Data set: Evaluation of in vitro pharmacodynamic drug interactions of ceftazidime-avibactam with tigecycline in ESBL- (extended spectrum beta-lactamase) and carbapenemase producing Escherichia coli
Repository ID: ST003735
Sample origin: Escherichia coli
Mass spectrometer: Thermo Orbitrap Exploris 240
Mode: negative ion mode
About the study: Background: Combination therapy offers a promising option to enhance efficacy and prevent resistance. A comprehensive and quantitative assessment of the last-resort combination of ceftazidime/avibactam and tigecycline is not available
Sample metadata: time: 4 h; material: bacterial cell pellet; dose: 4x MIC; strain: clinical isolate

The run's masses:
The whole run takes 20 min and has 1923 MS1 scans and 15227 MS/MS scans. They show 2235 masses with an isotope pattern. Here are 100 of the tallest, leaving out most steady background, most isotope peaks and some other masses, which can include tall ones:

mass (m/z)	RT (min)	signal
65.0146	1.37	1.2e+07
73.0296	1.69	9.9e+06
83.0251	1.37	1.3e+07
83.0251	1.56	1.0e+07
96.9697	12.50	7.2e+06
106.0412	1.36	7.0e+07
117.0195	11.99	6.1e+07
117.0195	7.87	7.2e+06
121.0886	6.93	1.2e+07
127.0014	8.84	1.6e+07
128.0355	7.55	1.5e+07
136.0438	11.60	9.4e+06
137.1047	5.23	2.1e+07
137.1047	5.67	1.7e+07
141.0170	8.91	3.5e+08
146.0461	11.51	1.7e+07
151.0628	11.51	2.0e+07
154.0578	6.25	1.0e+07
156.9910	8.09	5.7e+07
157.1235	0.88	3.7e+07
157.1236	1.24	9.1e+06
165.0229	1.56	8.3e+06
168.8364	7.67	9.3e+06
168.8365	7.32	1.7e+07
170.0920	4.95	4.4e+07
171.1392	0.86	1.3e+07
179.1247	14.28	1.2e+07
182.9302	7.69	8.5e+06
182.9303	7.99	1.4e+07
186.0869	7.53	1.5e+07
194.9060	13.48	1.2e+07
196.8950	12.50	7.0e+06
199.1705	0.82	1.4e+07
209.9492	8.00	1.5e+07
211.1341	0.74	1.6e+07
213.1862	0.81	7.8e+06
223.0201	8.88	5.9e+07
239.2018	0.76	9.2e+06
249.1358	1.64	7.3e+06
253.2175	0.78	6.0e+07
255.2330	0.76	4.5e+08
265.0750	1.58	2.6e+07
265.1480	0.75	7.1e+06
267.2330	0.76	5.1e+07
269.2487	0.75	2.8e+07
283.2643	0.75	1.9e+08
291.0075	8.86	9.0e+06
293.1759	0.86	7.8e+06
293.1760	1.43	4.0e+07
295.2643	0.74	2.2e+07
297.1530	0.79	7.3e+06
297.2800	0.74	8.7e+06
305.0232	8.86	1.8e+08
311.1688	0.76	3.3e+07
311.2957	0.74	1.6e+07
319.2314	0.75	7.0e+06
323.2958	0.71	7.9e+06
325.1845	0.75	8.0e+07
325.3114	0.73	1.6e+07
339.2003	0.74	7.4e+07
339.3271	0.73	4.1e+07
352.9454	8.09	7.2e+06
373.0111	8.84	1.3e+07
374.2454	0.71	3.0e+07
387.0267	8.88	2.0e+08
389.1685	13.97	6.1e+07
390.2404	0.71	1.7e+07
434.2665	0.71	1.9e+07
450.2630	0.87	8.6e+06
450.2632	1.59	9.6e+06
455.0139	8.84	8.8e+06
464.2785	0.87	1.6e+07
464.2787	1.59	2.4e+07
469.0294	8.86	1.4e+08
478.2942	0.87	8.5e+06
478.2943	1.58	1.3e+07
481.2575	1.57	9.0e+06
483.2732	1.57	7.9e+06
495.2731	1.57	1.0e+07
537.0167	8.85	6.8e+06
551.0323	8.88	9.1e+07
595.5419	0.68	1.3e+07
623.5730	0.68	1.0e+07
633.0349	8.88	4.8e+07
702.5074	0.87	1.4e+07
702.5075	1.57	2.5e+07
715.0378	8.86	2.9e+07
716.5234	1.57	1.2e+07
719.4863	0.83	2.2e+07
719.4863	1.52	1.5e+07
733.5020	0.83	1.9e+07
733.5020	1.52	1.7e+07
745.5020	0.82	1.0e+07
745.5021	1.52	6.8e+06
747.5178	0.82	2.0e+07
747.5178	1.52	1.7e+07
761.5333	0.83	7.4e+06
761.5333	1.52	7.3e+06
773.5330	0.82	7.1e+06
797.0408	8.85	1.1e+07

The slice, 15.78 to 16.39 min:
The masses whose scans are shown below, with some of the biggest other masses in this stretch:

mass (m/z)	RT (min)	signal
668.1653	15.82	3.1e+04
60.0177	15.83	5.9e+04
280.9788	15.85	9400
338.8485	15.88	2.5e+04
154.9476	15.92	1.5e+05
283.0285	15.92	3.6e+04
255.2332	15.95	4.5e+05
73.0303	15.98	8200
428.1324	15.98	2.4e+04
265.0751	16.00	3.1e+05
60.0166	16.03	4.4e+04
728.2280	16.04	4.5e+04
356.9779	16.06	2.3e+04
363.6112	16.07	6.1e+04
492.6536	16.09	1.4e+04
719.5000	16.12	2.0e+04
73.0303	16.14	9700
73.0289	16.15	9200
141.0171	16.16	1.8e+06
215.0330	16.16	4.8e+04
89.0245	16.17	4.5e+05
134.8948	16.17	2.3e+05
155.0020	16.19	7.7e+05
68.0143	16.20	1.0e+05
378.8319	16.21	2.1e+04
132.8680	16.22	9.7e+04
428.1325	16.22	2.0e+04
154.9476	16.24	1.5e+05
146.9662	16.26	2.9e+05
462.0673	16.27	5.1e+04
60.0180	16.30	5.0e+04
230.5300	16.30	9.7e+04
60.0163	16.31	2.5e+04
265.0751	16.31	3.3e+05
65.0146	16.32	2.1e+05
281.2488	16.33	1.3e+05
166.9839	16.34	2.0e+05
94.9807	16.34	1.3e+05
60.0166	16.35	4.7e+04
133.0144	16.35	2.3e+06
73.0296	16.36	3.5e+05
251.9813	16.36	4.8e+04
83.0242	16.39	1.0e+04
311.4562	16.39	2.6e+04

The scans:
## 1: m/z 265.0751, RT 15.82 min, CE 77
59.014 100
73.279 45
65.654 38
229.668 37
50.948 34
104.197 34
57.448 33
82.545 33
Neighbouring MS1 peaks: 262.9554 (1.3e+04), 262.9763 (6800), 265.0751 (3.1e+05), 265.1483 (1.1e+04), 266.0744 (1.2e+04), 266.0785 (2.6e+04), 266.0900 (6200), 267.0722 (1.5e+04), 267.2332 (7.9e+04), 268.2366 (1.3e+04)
Composition C10H17O6S-; not identified further. A better scan would help confirm this. Much of the strong signal is not assigned to this ion.

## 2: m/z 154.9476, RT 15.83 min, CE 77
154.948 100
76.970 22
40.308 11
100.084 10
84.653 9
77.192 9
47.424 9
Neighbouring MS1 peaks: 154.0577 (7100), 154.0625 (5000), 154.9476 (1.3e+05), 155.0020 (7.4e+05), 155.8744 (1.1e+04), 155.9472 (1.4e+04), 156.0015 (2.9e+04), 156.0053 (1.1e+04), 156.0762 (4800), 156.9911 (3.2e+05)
Tentative composition C2H3O4S2-. A better scan would help confirm this. The spectrum may be mixed.

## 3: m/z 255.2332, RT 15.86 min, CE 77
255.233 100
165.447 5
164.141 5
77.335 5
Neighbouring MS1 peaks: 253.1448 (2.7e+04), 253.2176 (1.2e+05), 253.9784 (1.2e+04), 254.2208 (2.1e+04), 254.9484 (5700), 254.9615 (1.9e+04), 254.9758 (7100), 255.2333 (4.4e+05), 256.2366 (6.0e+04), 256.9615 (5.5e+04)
Composition C16H31O2-; not identified further. A better scan would help confirm this.

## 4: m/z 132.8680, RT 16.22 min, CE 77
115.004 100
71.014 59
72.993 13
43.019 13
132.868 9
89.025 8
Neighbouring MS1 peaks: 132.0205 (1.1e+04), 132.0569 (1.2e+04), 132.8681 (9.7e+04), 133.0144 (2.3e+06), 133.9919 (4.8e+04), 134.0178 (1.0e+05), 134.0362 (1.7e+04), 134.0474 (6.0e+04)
Not annotated. The spectrum may be mixed.

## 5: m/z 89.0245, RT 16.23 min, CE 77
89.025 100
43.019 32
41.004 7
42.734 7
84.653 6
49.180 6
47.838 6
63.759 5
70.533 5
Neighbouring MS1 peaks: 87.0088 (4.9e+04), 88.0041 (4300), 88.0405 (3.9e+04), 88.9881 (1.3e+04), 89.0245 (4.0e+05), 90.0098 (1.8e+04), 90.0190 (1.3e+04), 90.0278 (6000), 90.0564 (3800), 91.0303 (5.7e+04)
Composition C3H5O3-; not identified further.
Assigned peaks:
- 41.004 = C2HO- (loss of CH4O2)
- 43.019 = C2H3O- (loss of CH2O2)
- 89.025 = C3H5O3- precursor

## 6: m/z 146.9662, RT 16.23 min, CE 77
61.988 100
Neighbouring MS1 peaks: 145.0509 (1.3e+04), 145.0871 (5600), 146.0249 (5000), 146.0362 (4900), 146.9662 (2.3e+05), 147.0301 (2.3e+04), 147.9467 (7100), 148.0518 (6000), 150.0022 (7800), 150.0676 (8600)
Reads as inorganic or metal-containing ion. A better scan would help confirm this.

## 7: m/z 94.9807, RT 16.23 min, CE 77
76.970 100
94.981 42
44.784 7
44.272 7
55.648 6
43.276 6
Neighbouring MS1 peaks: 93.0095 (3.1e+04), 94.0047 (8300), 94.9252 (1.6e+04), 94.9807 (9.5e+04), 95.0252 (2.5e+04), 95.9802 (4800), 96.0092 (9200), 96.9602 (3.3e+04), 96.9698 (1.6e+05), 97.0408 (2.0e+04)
Composition CH3O3S-; not identified further. A better scan would help confirm this.
Chance of each structure for CH4O3S [M-H]-:
- 0.07 C=S(=O)(O)O
- 0.04 Methanesulfonic acid, CS(=O)(=O)O
- 0.03 hydroxymethanesulfinic acid, O=S(O)CO
- 0.86 other
Assigned peaks:
- 76.970 = CHO2S- (loss of H2O)
- 94.981 = CH3O3S- precursor

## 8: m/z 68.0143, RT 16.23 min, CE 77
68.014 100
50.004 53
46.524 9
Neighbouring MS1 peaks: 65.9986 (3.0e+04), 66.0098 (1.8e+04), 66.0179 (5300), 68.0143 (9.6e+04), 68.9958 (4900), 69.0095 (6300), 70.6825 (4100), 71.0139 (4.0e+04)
Likely formula C3H3NO ([M-H]-, ion C3H2NO-). A better scan would help confirm this.
Assigned peaks:
- 50.004 = C3N- (loss of H2O)
- 68.014 = C3H2NO- precursor

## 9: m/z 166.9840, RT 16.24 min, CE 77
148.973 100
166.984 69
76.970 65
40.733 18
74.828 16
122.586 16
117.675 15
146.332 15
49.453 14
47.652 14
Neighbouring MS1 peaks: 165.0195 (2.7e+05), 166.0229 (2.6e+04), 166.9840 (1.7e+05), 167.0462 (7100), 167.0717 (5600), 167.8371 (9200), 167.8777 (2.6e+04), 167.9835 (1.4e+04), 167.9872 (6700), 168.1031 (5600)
Reads as inorganic or metal-containing ion.

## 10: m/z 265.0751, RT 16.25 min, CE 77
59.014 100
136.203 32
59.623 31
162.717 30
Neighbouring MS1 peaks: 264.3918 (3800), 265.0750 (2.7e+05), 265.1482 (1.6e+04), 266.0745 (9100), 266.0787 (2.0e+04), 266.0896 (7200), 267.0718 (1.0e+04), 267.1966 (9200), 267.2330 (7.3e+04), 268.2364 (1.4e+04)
Composition C10H17O6S-; not identified further. A better scan would help confirm this.
Assigned peaks:
- 59.014 = C2H3O2-

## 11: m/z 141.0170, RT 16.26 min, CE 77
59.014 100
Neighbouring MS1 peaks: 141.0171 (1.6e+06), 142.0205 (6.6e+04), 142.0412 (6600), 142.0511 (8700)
Tentative composition C4H6NaO4-. This ion alone may not settle the call.
Assigned peaks:
- 59.014 = C2H3O2- (loss of C2H3NaO2)

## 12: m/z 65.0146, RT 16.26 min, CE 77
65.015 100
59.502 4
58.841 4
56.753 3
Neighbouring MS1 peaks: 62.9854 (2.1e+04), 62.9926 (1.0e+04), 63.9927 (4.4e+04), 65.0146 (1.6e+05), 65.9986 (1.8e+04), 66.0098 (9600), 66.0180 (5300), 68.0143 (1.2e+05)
Composition C3HN2-; not identified further. A better scan would help confirm this.

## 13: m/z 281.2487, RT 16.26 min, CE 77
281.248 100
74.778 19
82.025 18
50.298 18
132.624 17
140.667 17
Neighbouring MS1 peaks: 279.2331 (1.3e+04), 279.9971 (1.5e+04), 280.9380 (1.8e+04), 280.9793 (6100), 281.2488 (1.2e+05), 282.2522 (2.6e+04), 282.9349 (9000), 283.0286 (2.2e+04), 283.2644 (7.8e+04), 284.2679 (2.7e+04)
Composition C18H33O2-; not identified further. A better scan would help confirm this.

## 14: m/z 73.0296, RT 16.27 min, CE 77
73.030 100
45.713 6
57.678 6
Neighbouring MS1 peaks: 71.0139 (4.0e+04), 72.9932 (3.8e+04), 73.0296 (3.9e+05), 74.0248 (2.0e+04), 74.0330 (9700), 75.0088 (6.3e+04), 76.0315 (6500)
Tentative composition C3H5O2-. A better scan would help confirm this.

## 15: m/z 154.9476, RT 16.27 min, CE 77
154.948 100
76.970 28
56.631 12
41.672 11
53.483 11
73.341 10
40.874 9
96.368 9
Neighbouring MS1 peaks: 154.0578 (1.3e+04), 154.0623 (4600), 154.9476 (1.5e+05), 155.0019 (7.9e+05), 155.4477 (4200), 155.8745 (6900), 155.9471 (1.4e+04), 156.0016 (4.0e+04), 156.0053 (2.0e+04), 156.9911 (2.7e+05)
Tentative composition C2H3O4S2-. A better scan would help confirm this. The spectrum may be mixed.

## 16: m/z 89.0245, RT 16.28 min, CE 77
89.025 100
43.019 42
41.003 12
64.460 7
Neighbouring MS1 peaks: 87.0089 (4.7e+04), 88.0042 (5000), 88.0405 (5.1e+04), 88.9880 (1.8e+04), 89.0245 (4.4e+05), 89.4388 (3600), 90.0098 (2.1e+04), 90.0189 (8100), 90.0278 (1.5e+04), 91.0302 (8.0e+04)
Composition C3H5O3-; not identified further.
Assigned peaks:
- 41.003 = C2HO- (loss of CH4O2)
- 43.019 = C2H3O- (loss of CH2O2)
- 89.025 = C3H5O3- precursor

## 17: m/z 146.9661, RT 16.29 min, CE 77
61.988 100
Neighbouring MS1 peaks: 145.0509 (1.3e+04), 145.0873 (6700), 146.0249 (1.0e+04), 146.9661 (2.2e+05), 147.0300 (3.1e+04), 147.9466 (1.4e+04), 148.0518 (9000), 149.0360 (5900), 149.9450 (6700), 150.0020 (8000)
Reads as inorganic or metal-containing ion. A better scan would help confirm this.

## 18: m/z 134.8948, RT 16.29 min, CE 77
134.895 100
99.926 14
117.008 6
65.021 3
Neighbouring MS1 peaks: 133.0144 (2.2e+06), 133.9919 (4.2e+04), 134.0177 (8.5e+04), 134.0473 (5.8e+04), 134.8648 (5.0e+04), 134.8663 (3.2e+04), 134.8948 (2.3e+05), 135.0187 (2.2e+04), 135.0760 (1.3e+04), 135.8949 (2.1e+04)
Reads as inorganic or metal-containing ion. A better scan would help confirm this.

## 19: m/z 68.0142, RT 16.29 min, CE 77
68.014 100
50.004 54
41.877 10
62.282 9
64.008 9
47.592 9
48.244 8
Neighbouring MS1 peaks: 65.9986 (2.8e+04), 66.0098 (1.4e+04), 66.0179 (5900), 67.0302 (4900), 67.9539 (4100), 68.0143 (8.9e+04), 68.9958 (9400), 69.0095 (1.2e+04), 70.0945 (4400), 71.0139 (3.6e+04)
Likely formula C3H3NO ([M-H]-, ion C3H2NO-).
Assigned peaks:
- 50.004 = C3N- (loss of H2O)
- 68.014 = C3H2NO- precursor

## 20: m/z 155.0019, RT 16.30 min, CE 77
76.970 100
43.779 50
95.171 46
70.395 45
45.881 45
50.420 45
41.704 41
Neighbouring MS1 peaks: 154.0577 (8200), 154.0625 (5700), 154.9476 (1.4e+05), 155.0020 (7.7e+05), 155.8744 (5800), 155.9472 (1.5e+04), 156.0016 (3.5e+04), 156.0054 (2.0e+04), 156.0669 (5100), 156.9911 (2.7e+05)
Composition C3H7O5S-; not identified further. A better scan would help confirm this.

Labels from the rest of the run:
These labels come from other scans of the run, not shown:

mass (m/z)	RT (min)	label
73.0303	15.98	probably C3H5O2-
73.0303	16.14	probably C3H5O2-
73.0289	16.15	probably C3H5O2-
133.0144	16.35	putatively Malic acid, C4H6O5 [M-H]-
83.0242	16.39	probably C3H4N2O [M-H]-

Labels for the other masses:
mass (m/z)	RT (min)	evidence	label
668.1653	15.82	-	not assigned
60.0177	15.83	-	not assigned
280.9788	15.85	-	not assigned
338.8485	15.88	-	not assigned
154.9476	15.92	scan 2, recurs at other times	tentatively C2H3O4S2- (the spectrum may be mixed) (perhaps background, or a peak's tail)
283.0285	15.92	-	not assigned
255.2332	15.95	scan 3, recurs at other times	probably C16H31O2- (perhaps background, or a peak's tail)
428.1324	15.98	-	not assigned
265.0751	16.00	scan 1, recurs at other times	probably C10H17O6S- (the spectrum may be mixed) (perhaps background, or a peak's tail)
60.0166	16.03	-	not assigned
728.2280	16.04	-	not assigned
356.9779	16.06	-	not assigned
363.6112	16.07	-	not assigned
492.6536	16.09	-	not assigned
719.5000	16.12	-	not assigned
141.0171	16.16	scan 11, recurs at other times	tentatively C4H6NaO4- (perhaps background, or a peak's tail)
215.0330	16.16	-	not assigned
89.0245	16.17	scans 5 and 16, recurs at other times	C3H5O3- (perhaps background, or a peak's tail)
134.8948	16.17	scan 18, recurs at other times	probably an inorganic or metal-containing ion (perhaps background, or a peak's tail)
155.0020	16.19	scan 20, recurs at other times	probably C3H7O5S- (perhaps background, or a peak's tail)
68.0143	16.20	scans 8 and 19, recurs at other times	probably C3H3NO [M-H]- (perhaps background, or a peak's tail)
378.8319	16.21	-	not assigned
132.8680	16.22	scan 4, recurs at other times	not assigned (perhaps background, or a peak's tail)
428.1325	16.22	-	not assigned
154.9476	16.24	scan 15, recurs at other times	tentatively C2H3O4S2- (the spectrum may be mixed) (perhaps background, or a peak's tail)
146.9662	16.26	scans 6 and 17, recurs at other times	probably an inorganic or metal-containing ion (perhaps background, or a peak's tail)
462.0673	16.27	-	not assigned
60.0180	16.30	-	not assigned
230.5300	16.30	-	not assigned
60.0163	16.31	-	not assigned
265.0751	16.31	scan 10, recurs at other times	probably C10H17O6S- (perhaps background, or a peak's tail)
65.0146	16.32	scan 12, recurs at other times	probably C3HN2- (perhaps background, or a peak's tail)
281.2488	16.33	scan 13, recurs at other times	probably C18H33O2- (perhaps background, or a peak's tail)
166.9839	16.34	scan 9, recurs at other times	probably an inorganic or metal-containing ion (perhaps background, or a peak's tail)
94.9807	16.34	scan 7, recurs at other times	probably CH3O3S- (perhaps background, or a peak's tail)
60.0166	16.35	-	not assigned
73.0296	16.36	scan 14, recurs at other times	tentatively C3H5O2- (perhaps background, or a peak's tail)
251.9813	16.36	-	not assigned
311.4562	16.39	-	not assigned